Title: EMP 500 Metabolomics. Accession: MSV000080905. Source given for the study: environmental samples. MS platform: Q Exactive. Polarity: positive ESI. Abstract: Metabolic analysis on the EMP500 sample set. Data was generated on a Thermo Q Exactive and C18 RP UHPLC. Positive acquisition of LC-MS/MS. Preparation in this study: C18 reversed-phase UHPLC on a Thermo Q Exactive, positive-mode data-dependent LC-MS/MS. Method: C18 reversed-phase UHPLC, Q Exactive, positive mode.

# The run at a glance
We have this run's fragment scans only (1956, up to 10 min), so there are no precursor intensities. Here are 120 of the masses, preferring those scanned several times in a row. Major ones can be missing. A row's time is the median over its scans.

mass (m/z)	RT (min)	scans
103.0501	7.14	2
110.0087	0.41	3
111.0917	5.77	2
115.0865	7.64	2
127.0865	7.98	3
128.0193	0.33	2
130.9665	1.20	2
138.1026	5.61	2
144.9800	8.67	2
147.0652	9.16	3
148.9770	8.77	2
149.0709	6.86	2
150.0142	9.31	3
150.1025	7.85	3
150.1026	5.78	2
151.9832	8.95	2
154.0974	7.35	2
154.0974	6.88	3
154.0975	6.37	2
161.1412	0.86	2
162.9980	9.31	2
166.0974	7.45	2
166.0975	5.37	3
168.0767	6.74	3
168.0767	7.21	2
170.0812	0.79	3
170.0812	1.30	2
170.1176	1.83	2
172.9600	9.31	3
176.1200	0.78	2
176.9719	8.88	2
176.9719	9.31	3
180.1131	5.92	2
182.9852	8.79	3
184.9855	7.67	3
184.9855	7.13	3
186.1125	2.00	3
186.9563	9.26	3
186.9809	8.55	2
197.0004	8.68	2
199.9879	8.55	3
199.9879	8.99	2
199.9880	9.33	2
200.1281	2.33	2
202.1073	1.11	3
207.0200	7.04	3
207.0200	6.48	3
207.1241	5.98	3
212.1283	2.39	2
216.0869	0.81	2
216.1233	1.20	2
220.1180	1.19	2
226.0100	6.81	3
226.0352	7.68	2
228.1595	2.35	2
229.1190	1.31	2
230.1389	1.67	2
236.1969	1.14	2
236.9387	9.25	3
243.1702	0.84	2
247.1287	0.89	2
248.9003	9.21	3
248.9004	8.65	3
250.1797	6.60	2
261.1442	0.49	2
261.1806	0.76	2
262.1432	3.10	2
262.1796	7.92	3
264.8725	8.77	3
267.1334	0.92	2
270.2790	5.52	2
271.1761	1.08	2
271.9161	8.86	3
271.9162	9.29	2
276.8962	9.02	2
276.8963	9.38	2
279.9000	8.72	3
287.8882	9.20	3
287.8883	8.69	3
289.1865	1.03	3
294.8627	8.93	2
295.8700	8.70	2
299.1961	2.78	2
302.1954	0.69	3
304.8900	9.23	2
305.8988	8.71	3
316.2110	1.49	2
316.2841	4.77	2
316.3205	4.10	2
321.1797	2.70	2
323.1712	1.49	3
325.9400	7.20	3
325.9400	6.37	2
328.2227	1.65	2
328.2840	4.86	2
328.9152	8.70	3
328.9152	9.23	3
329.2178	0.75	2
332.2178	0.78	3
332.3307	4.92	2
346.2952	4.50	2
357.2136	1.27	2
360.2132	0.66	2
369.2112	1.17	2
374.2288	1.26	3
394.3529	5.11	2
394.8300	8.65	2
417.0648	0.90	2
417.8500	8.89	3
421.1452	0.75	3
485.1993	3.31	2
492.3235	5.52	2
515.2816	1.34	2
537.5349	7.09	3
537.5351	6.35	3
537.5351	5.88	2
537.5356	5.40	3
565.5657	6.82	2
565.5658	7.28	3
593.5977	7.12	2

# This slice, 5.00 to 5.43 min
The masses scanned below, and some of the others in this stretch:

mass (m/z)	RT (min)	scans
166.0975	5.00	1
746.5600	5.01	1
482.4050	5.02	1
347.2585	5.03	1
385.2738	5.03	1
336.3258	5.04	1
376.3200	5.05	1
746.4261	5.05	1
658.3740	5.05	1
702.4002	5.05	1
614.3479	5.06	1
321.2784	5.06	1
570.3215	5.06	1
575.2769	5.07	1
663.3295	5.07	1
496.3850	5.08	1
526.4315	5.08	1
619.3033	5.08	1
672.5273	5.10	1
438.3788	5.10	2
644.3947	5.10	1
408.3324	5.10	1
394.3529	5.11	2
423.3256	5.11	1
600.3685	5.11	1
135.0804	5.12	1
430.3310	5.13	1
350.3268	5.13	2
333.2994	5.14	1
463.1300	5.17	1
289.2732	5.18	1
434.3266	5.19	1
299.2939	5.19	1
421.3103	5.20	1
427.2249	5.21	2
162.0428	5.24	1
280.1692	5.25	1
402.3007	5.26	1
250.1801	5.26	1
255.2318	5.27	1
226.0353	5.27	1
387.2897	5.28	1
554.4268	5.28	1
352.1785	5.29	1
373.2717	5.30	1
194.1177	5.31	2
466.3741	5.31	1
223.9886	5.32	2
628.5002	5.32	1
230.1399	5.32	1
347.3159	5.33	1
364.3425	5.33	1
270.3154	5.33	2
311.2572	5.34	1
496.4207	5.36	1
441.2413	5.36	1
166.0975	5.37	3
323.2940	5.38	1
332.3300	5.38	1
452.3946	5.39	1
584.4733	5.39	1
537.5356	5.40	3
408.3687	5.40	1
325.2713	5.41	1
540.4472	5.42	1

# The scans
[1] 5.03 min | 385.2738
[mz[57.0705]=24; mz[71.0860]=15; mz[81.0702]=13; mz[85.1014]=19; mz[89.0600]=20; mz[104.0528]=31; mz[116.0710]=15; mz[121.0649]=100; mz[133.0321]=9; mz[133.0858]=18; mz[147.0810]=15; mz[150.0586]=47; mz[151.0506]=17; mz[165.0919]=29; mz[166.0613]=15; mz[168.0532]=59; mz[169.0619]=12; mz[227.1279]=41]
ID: Best ion formula, uncertain: C25H37O3+. May be an in-source fragment. Confidence 0.86.
Peak formulas, by exact mass:
- 57.0705 C4H9+
- 71.0860 C5H11+
- 81.0702 C6H9+
- 85.1014 C6H13+
- 121.0649 C8H9O+
- 147.0810 C10H11O+
- 165.0919 C10H13O2+

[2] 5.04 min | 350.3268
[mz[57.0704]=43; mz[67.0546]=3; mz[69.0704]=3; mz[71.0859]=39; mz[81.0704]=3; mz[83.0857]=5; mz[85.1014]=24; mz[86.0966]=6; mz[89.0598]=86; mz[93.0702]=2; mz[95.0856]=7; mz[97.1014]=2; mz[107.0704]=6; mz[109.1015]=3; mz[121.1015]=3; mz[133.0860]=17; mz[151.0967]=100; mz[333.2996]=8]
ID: [M+NH4]+ of C19H40O4; a weak lead is 2-[2-(2-tridecoxyethoxy)ethoxy]ethanol, CCCCCCCCCCCCCOCCOCCOCCO or something close to it. Confidence 0.58. Class: Organooxygen compounds.
Peak formulas, by exact mass:
- 57.0704 C4H9+
- 71.0859 C5H11+
- 83.0857 C6H11+
- 85.1014 C6H13+
- 95.0856 C7H11+
- 107.0704 C4H11O3+
- 151.0967 C6H15O4+
- 333.2996 C19H41O4+ loss of NH3

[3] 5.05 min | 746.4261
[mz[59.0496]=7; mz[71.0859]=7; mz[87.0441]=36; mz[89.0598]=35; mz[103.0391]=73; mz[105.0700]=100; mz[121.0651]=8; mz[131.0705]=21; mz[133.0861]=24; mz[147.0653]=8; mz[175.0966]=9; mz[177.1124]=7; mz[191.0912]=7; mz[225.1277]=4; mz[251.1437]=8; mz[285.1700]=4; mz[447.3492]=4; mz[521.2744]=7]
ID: Small ions: 133.0861 C6H13O3+, 131.0705 C6H11O3+, 121.0651 C8H9O+, 105.0700 C8H9+, 103.0391 C4H7O3+, 89.0598 C4H9O2+, 87.0441 C4H7O2+, 71.0859 C5H11+, 59.0496 C3H7O+. Ranked ion formulas (unconfirmed): C44H60NO9+, score 0.35. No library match.

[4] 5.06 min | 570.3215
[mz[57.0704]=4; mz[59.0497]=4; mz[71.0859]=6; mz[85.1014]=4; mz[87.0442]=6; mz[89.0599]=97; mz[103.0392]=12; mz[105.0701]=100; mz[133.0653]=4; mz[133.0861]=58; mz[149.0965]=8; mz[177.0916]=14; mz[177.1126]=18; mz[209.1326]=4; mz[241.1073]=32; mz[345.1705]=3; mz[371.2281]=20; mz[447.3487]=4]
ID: Small ions: 149.0965 C10H13O+, 133.0861 C6H13O3+, 105.0701 C8H9+, 103.0392 C4H7O3+, 89.0599 C4H9O2+, 87.0442 C4H7O2+, 71.0859 C5H11+. No formula scored well. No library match.

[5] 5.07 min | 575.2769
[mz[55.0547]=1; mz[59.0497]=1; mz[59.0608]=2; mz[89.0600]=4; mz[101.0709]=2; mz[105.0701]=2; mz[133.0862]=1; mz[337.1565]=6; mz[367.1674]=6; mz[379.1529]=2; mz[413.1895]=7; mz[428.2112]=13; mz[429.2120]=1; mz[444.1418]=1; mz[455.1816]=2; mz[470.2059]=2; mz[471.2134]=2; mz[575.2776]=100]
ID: Small ions: 133.0862 C6H13O3+, 105.0701 C8H9+, 101.0709 C4H9N2O+, 89.0600 C4H9O2+, 59.0608 C2H7N2+, 59.0497 C3H7O+, 55.0547 C4H7+. No formula scored well. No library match.

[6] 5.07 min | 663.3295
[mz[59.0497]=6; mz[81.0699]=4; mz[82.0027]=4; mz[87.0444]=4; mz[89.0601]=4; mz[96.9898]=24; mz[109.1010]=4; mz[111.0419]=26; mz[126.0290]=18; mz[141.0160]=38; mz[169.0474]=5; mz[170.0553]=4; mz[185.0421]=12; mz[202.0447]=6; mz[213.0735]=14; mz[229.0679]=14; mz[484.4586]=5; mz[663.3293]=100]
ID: Small ions: 170.0553 C6H8N3O3+, 109.1010 C8H13+, 89.0601 C4H9O2+, 87.0444 C4H7O2+, 81.0699 C6H9+, 59.0497 C3H7O+. No formula scored well. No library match.

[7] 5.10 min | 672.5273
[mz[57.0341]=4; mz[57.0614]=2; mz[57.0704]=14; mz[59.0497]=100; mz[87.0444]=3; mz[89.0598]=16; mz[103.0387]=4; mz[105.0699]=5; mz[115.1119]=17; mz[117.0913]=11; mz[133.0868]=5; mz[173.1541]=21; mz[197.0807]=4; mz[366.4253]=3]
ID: Ion C34H74NO11+, likely [M+NH4]+ of C34H70O11; structure open. Confidence 0.98. Class: Organooxygen compounds.
Ranked candidates for C34H70O11 [M+NH4]+:
- CCCCOC(C)COC(C)COC(C)COC(C)COC(C)COC(C)COC(C)COC(C)COC(C)COC(C)CO, p=0.20
- CCCCOCC(C)OCC(C)OCC(C)OCC(C)OCC(C)OCC(C)OCC(C)OCC(C)OCC(C)OCC(C)O (in silico), p=0.18
- none of these, p=0.62
Peak formulas, by exact mass:
- 57.0704 C4H9+
- 59.0497 C3H7O+
- 89.0598 C4H9O2+
- 105.0699 C8H9+
- 115.1119 C7H15O+
- 117.0913 C6H13O2+
- 133.0868 C6H13O3+
- 173.1541 C10H21O2+

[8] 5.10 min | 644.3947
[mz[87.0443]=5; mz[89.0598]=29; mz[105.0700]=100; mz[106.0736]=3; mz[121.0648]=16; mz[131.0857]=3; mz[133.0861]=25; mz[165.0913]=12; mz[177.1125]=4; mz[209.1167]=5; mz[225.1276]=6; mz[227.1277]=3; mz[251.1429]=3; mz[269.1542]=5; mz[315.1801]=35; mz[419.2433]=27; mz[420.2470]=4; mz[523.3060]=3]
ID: Small ions: 133.0861 C6H13O3+, 121.0648 C8H9O+, 105.0700 C8H9+, 89.0598 C4H9O2+. No formula scored well. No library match.

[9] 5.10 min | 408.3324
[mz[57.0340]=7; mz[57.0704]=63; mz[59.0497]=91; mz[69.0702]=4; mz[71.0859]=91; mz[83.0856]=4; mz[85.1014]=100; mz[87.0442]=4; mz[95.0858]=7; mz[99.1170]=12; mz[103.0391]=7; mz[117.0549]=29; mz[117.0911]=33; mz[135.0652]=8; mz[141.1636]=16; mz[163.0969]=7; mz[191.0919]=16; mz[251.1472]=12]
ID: Ion C21H46NO6+, likely [M+NH4]+ of C21H42O6; structure open. Confidence 0.96.
Peak formulas, by exact mass:
- 57.0340 C3H5O+
- 57.0704 C4H9+
- 59.0497 C3H7O+
- 71.0859 C5H11+
- 85.1014 C6H13+
- 95.0858 C7H11+
- 99.1170 C7H15+
- 103.0391 C4H7O3+
- 117.0549 C5H9O3+
- 117.0911 C6H13O2+
- 135.0652 C5H11O4+
- 141.1636 C10H21+
- 163.0969 C7H15O4+
- 191.0919 C8H15O5+

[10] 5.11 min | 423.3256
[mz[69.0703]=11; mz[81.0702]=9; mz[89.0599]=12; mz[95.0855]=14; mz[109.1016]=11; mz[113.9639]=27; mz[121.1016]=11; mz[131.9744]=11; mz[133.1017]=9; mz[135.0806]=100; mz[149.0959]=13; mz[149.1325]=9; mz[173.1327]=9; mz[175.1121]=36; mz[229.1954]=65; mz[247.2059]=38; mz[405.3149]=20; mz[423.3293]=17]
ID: Composition C29H43O2+; not identified further. Confidence 0.99.
Peak formulas, by exact mass:
- 69.0703 C5H9+
- 81.0702 C6H9+
- 95.0855 C7H11+
- 109.1016 C8H13+
- 121.1016 C9H13+
- 133.1017 C10H13+
- 135.0806 C9H11O+
- 149.0959 C10H13O+
- 149.1325 C11H17+
- 173.1327 C13H17+
- 175.1121 C12H15O+
- 229.1954 C17H25+
- 247.2059 C17H27O+
- 405.3149 C29H41O+ loss of H2O
- 423.3293 C29H43O2+ (precursor)

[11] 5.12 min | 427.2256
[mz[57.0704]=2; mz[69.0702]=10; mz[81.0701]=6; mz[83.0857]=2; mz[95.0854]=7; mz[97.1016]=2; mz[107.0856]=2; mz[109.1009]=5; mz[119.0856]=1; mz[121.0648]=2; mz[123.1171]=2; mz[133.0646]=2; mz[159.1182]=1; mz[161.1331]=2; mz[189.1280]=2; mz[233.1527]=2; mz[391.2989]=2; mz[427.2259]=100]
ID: Small ions: 161.1331 C12H17+, 123.1171 C9H15+, 119.0856 C9H11+, 109.1009 C8H13+, 107.0856 C8H11+, 97.1016 C7H13+, 95.0854 C7H11+, 83.0857 C6H11+, 81.0701 C6H9+, 69.0702 C5H9+, 57.0704 C4H9+. Ranked ion formulas (unconfirmed): C29H31O3+, score 0.46; C21H35N2O5S+, score 0.19. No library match. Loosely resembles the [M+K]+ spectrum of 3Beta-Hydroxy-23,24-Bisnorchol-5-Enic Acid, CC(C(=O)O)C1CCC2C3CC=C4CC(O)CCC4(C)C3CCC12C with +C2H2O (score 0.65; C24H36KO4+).

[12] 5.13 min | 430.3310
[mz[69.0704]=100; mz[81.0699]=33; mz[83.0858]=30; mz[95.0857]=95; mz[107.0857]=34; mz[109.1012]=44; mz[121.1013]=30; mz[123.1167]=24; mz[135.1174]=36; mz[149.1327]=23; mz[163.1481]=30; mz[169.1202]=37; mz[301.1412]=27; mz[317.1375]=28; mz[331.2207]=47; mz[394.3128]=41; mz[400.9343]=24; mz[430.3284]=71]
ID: Best ion formula, uncertain: C27H44NO3+. Confidence 0.84.
Peak formulas, by exact mass:
- 69.0704 C5H9+
- 81.0699 C6H9+
- 83.0858 C6H11+
- 95.0857 C7H11+
- 107.0857 C8H11+
- 109.1012 C8H13+
- 121.1013 C9H13+
- 123.1167 C9H15+
- 135.1174 C10H15+
- 149.1327 C11H17+
- 163.1481 C12H19+
- 394.3128 C27H40NO+ loss of 2 H2O
- 430.3284 C27H44NO3+ (precursor)

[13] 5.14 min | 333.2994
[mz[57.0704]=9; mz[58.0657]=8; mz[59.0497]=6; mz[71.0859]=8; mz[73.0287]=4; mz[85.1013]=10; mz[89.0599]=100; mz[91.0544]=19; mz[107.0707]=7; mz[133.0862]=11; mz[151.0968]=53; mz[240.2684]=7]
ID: Appears at about the same time as scan 2, and together they fit one molecule, C19H40O4, as [M+NH4]+ there and [M+H]+ here. [M+H]+ of C19H40O4; a weak lead is 2-[2-(2-tridecoxyethoxy)ethoxy]ethanol, CCCCCCCCCCCCCOCCOCCOCCO or something close to it. Confidence 0.61. Class: Organooxygen compounds.
Peak formulas, by exact mass:
- 57.0704 C4H9+
- 59.0497 C3H7O+
- 71.0859 C5H11+
- 85.1013 C6H13+
- 91.0544 C7H7+
- 107.0707 C4H11O3+
- 151.0968 C6H15O4+

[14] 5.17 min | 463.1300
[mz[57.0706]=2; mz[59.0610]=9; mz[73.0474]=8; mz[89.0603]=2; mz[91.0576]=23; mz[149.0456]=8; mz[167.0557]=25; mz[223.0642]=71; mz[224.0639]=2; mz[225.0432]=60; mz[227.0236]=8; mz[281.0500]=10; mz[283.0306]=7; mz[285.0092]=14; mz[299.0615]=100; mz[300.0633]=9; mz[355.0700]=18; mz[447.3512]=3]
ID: Reads as siloxane background ion. Confidence 0.99.

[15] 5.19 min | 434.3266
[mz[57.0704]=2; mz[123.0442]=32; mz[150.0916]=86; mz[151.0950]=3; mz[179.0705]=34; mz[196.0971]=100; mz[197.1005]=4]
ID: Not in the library, but it fragments like Phe-C16:0 (CCCCCCCCCCCCCCCC(=O)NC(Cc1ccccc1)C(=O)O) offset by +30.0106 = +CH2O. 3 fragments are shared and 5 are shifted. That gives C26H43NO4 ([M+H]+). Treat the relationship as a lead only.
Peak formulas, by exact mass:
- 57.0704 C4H9+
- 150.0916 C9H12NO+
- 179.0705 C10H11O3+
- 196.0971 C10H14NO3+

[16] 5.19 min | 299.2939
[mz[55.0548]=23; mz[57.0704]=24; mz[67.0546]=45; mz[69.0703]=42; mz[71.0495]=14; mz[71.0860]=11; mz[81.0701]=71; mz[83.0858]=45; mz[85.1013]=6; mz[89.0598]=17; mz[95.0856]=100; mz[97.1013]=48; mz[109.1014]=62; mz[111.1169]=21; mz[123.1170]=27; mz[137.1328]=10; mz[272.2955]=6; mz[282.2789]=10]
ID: Ion C19H39O2+, likely [M+H]+ of C19H38O2; structure open. Confidence 0.86.
Ranked candidates for C19H38O2 [M+H]+:
- nonadec-10-ene-1,2-diol, CCCCCCCCC=CCCCCCCCC(O)CO, p=0.07
- 10-hydroxynonadecan-2-one, CCCCCCCCCC(O)CCCCCCCC(C)=O, p=0.05
- none of these, p=0.88
Peak formulas, by exact mass:
- 55.0548 C4H7+
- 57.0704 C4H9+
- 67.0546 C5H7+
- 69.0703 C5H9+
- 71.0495 C4H7O+
- 71.0860 C5H11+
- 81.0701 C6H9+
- 83.0858 C6H11+
- 85.1013 C6H13+
- 95.0856 C7H11+
- 97.1013 C7H13+
- 109.1014 C8H13+
- 111.1169 C8H15+
- 123.1170 C9H15+
- 137.1328 C10H17+

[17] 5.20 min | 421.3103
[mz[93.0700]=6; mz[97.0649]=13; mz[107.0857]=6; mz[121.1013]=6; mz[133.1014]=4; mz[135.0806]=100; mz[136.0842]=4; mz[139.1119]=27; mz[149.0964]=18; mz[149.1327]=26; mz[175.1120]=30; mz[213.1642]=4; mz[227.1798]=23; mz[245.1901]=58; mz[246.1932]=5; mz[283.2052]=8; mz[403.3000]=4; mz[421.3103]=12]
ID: Best ion formula, uncertain: C29H41O2+. Confidence 0.81.
Peak formulas, by exact mass:
- 93.0700 C7H9+
- 97.0649 C6H9O+
- 107.0857 C8H11+
- 121.1013 C9H13+
- 133.1014 C10H13+
- 135.0806 C9H11O+
- 139.1119 C9H15O+
- 149.0964 C10H13O+
- 149.1327 C11H17+
- 175.1120 C12H15O+
- 227.1798 C17H23+
- 245.1901 C17H25O+
- 283.2052 C20H27O+
- 421.3103 C29H41O2+ (precursor)

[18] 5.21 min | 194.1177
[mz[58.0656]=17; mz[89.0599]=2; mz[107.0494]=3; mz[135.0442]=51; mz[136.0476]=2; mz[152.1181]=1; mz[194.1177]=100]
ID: Ion C11H16NO2+, likely [M]+ of C11H16NO2; structure open. Confidence 0.88.
Ranked candidates for C11H16NO2 [M]+:
- (4-carboxyphenyl)methyl-trimethylazanium, C[N+](C)(C)Cc1ccc(C(=O)O)cc1, p=0.57
- (3-carboxyphenyl)methyl-trimethylazanium, C[N+](C)(C)Cc1cccc(C(=O)O)c1, p=0.06
- none of these, p=0.37
Peak formulas, by exact mass:
- 58.0656 C3H8N+
- 107.0494 C7H7O+ loss of C4H9NO
- 135.0442 C8H7O2+ loss of C3H9N
- 194.1177 C11H16NO2+ (precursor)

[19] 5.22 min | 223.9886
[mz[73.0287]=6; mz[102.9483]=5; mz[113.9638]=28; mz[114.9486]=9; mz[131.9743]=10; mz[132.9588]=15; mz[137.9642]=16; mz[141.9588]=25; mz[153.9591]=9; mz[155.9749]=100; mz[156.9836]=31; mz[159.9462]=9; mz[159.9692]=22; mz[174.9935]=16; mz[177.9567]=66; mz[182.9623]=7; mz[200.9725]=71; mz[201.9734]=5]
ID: Reads as inorganic or metal-containing ion. Confidence 0.80.

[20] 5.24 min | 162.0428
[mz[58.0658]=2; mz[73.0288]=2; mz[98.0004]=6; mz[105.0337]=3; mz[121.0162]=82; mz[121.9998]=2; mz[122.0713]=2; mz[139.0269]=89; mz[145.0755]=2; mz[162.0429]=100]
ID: Likely calcium adduct ion: CaC2H10N4O2+. Confidence 0.67.

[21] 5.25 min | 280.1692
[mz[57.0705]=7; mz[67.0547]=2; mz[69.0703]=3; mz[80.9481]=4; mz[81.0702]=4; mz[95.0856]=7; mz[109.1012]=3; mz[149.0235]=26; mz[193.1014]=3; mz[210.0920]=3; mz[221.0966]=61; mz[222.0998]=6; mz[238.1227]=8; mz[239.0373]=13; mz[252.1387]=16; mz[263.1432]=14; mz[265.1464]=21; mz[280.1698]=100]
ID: Best ion formula, uncertain: C19H22NO+. Confidence 0.90.
Ranked candidates for C19H21NO [M+H]+:
- 6-propyl-5,6,6a,7-tetrahydro-4H-dibenzo[de,g]quinolin-11-ol, CCCN1CCc2cccc3c2C1Cc1cccc(O)c1-3, p=0.19
- 6-propyl-5,6,6a,7-tetrahydro-4H-dibenzo[de,g]quinolin-8-ol, CCCN1CCc2cccc3c2C1Cc1c(O)cccc1-3, p=0.05
- none of these, p=0.76
Peak formulas, by exact mass:
- 57.0705 C4H9+
- 69.0703 C5H9+
- 81.0702 C6H9+
- 95.0856 C7H11+
- 109.1012 C8H13+
- 193.1014 C15H13+ loss of C4H9NO
- 210.0920 C14H12NO+ loss of C5H10
- 221.0966 C16H13O+ loss of C3H9N
- 238.1227 C16H16NO+ loss of C3H6
- 252.1387 C17H18NO+ loss of C2H4
- 263.1432 C19H19O+ loss of NH3
- 265.1464 C18H19NO+•
- 280.1698 C19H22NO+ (precursor)

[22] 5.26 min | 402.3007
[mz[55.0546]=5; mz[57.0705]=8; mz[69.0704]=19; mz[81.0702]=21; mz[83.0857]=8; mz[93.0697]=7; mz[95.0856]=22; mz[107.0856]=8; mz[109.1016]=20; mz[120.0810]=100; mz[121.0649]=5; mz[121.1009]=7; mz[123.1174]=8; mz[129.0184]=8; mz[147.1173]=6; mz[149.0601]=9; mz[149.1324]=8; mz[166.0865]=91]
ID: Composition C25H40NO3+; not identified further. Confidence 0.99. Class: Carboxylic acids and derivatives.
Peak formulas, by exact mass:
- 55.0546 C4H7+
- 57.0705 C4H9+
- 69.0704 C5H9+
- 81.0702 C6H9+
- 83.0857 C6H11+
- 93.0697 C7H9+
- 95.0856 C7H11+
- 107.0856 C8H11+
- 109.1016 C8H13+
- 120.0810 C8H10N+
- 121.0649 C8H9O+
- 121.1009 C9H13+
- 123.1174 C9H15+
- 147.1173 C11H15+
- 149.0601 C9H9O2+
- 149.1324 C11H17+
- 166.0865 C9H12NO2+

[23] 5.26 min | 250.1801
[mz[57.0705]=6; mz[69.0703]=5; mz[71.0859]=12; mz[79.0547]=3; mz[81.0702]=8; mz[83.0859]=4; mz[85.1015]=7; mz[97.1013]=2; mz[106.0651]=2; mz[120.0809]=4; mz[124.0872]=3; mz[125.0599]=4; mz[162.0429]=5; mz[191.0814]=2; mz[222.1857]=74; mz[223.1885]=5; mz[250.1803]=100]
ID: Ion C15H24NO2+, likely [M+H]+ of C15H23NO2; structure open. Confidence 0.93. Class: Pyridines and derivatives.
Ranked candidates for C15H23NO2 [M+H]+:
- 5-nonylpyridine-2-carboxylic acid, CCCCCCCCCc1ccc(C(=O)O)nc1, p=0.18
- none of these, p=0.82
Peak formulas, by exact mass:
- 57.0705 C4H9+
- 69.0703 C5H9+
- 71.0859 C5H11+
- 79.0547 C6H7+
- 81.0702 C6H9+
- 83.0859 C6H11+
- 85.1015 C6H13+
- 120.0809 C8H10N+
- 125.0599 C7H9O2+
- 222.1857 C14H24NO+ loss of CO
- 250.1803 C15H24NO2+ (precursor)

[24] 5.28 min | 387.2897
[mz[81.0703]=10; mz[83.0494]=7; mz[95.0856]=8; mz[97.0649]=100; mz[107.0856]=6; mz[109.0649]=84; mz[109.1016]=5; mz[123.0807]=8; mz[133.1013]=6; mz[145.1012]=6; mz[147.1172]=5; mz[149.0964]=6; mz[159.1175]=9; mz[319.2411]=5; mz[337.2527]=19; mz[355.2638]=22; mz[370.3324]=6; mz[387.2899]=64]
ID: Ion C25H39O3+, likely [M+H]+ of C25H38O3; structure open. Confidence 0.99. Class: Steroids and steroid derivatives.
Ranked candidates for C25H38O3 [M+H]+:
- COC(=O)CCC(C)C1CCC2C3CCC4=CC(=O)CCC4(C)C3CCC12C, p=0.13
- CC(CCC(=O)O)C1CCC2C1(C)CCC1C3(C)CCC(=O)C=C3CCC12C, p=0.04
- none of these, p=0.83
Peak formulas, by exact mass:
- 81.0703 C6H9+
- 83.0494 C5H7O+
- 95.0856 C7H11+
- 97.0649 C6H9O+
- 107.0856 C8H11+
- 109.0649 C7H9O+
- 109.1016 C8H13+
- 123.0807 C8H11O+
- 133.1013 C10H13+
- 145.1012 C11H13+
- 147.1172 C11H15+
- 149.0964 C10H13O+
- 159.1175 C12H15+
- 319.2411 C24H31+
- 337.2527 C24H33O+
- 355.2638 C24H35O2+ loss of CH4O
- 387.2899 C25H39O3+ (precursor)

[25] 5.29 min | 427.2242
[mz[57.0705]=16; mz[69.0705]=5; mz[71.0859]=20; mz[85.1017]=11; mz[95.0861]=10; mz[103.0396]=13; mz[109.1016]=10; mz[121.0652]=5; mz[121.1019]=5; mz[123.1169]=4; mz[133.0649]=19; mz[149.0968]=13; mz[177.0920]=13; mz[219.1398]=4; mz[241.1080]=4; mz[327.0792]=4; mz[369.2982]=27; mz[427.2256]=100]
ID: Small ions: 149.0968 C10H13O+, 123.1169 C9H15+, 121.1019 C9H13+, 121.0652 C8H9O+, 109.1016 C8H13+, 103.0396 C4H7O3+, 95.0861 C7H11+, 85.1017 C6H13+, 71.0859 C5H11+, 69.0705 C5H9+, 57.0705 C4H9+. No formula scored well. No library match.

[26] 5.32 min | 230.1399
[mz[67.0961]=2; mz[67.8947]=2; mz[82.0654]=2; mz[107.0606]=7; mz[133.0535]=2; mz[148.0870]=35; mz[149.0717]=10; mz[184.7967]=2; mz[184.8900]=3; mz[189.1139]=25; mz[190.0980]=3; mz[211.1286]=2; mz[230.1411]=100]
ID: Best ion formula, uncertain: C12H16N5+. Confidence 0.66.
Peak formulas, by exact mass:
- 82.0654 C5H8N+
- 107.0606 C6H7N2+
- 148.0870 C8H10N3+ loss of C4H6N2
- 189.1139 C10H13N4+ loss of C2H3N
- 230.1411 C12H16N5+ (precursor)

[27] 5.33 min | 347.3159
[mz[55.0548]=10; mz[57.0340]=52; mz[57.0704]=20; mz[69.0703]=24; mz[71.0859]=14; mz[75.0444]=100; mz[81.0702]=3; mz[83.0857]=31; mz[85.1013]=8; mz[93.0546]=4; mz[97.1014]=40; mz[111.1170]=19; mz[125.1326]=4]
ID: Ion C20H43O4+, likely [M+H]+ of C20H42O4; structure open. Confidence 0.99.
Ranked candidates for C20H42O4 [M+H]+:
- 3-(2-hydroxyheptadecoxy)propane-1,2-diol, CCCCCCCCCCCCCCCC(O)COCC(O)CO, p=0.05
- 1-O-(2R-methoxy-hexadecyl)-glycerol, CCCCCCCCCCCCCCC(COCC(O)CO)OC, p=0.05
- none of these, p=0.90
Peak formulas, by exact mass:
- 55.0548 C4H7+
- 57.0340 C3H5O+
- 57.0704 C4H9+
- 69.0703 C5H9+
- 71.0859 C5H11+
- 75.0444 C3H7O2+
- 83.0857 C6H11+
- 85.1013 C6H13+
- 93.0546 C3H9O3+
- 97.1014 C7H13+
- 111.1170 C8H15+
- 125.1326 C9H17+

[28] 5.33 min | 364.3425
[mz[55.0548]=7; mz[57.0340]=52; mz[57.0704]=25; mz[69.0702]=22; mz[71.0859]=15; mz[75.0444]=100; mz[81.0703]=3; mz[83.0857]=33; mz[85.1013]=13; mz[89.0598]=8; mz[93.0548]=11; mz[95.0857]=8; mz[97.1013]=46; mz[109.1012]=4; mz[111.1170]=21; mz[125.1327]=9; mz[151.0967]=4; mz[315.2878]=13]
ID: Elutes with scan 27, and together they fit one molecule, C20H42O4, as [M+H]+ there and [M+NH4]+ here. [M+NH4]+ of C20H42O4; a weak lead is 1-O-(2R-methoxy-hexadecyl)-glycerol, CCCCCCCCCCCCCCC(COCC(O)CO)OC or something close to it. Confidence 0.52.
Peak formulas, by exact mass:
- 55.0548 C4H7+
- 57.0340 C3H5O+
- 57.0704 C4H9+
- 69.0702 C5H9+
- 71.0859 C5H11+
- 75.0444 C3H7O2+
- 83.0857 C6H11+
- 85.1013 C6H13+
- 93.0548 C3H9O3+
- 95.0857 C7H11+
- 97.1013 C7H13+
- 111.1170 C8H15+
- 125.1327 C9H17+

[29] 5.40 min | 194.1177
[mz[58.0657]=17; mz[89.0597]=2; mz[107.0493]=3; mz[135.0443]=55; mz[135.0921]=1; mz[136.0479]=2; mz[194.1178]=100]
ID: Ion C11H16NO2+, likely [M]+ of C11H16NO2; structure open. Confidence 0.88.
Ranked candidates for C11H16NO2 [M]+:
- (4-carboxyphenyl)methyl-trimethylazanium, C[N+](C)(C)Cc1ccc(C(=O)O)cc1, p=0.57
- (3-carboxyphenyl)methyl-trimethylazanium, C[N+](C)(C)Cc1cccc(C(=O)O)c1, p=0.06
- none of these, p=0.37
Peak formulas, by exact mass:
- 58.0657 C3H8N+
- 107.0493 C7H7O+ loss of C4H9NO
- 135.0443 C8H7O2+ loss of C3H9N
- 194.1178 C11H16NO2+ (precursor)

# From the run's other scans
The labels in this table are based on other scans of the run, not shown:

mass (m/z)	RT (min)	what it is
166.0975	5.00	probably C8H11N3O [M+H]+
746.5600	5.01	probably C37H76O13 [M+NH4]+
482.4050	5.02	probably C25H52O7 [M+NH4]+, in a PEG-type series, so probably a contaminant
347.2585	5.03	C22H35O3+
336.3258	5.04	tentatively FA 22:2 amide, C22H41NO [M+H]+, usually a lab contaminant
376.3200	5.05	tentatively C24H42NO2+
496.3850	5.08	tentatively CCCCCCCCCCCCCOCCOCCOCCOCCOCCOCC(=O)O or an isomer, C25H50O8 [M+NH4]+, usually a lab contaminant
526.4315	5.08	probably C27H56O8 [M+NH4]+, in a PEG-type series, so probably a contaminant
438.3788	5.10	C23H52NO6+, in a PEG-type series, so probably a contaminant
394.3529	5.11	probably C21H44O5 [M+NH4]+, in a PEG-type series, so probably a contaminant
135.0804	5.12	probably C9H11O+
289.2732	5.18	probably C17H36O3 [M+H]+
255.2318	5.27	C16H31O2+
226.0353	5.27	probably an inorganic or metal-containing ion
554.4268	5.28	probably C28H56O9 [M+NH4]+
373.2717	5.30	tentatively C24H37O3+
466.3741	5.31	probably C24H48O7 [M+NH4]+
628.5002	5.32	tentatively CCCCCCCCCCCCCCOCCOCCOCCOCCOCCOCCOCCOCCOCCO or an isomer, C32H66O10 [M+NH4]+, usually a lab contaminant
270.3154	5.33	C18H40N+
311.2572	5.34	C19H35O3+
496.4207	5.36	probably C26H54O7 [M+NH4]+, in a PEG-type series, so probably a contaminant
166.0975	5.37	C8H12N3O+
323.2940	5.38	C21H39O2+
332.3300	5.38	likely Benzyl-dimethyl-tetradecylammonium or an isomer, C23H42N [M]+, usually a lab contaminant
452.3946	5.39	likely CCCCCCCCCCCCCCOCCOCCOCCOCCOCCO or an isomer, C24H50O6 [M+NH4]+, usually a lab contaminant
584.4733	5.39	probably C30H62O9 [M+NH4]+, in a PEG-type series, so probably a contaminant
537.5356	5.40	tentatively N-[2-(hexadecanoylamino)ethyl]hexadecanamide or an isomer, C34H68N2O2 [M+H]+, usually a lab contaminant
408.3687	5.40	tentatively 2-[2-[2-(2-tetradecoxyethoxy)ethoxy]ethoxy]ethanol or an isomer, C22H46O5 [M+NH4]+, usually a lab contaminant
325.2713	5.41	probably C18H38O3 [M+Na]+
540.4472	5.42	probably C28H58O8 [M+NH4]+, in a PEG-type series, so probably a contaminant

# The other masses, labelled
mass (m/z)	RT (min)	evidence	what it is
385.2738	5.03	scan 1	tentatively C25H37O3+
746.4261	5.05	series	probably a PEG-type polymer or detergent, in a series with steps of C2H4O
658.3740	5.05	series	probably a PEG-type polymer or detergent, in a series with steps of C2H4O
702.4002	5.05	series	probably a PEG-type polymer or detergent, in a series with steps of C2H4O
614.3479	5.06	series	probably a PEG-type polymer or detergent, in a series with steps of C2H4O
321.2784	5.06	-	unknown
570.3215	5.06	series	probably a PEG-type polymer or detergent, in a series with steps of C2H4O
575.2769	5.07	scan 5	unknown
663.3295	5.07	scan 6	unknown
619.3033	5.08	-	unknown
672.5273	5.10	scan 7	probably C34H70O11 [M+NH4]+, in a PEG-type series, so probably a contaminant
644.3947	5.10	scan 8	unknown
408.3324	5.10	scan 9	probably C21H42O6 [M+NH4]+
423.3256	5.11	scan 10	C29H43O2+
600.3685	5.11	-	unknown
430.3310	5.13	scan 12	tentatively C27H44NO3+
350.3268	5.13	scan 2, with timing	probably [M+NH4]+ of the molecule that gives 333.2994 (tentatively 2-[2-(2-tridecoxyethoxy)ethoxy]ethanol or an isomer), usually a lab contaminant
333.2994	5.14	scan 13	tentatively 2-[2-(2-tridecoxyethoxy)ethoxy]ethanol or an isomer, C19H40O4 [M+H]+, usually a lab contaminant
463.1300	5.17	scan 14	probably a siloxane background ion
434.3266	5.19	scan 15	probably C26H43NO4 [M+H]+
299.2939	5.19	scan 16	probably C19H38O2 [M+H]+
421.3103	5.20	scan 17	tentatively C29H41O2+
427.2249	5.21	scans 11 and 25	unknown
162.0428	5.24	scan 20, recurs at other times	probably a calcium adduct ion (perhaps background, or a peak's tail)
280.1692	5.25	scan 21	tentatively C19H22NO+
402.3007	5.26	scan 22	C25H40NO3+
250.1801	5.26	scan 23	probably C15H23NO2 [M+H]+
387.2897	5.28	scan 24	probably C25H38O3 [M+H]+
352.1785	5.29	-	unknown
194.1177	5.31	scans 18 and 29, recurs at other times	probably C11H16NO2 [M]+ (perhaps background, or a peak's tail)
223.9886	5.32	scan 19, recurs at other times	probably an inorganic or metal-containing ion (perhaps background, or a peak's tail)
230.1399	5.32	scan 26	tentatively C12H16N5+
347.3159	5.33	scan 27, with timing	probably [M+H]+ of the molecule that gives 364.3425 (tentatively 1-O-(2R-methoxy-hexadecyl)-glycerol or an isomer), though it lies in a PEG-type series
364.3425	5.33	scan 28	tentatively 1-O-(2R-methoxy-hexadecyl)-glycerol or an isomer, C20H42O4 [M+NH4]+, though it lies in a PEG-type series
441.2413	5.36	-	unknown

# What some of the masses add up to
- At 5.14 min, 2 masses probably come from one molecule, tentatively 2-[2-(2-tridecoxyethoxy)ethoxy]ethanol or an isomer (C19H40O4), usually a lab contaminant: 333.2994 [M+H]+ and 350.3268 [M+NH4]+.
- At 5.33 min, 2 masses probably come from one molecule, tentatively 1-O-(2R-methoxy-hexadecyl)-glycerol or an isomer (C20H42O4), though it lies in a PEG-type series: 364.3425 [M+NH4]+ and 347.3159 [M+H]+.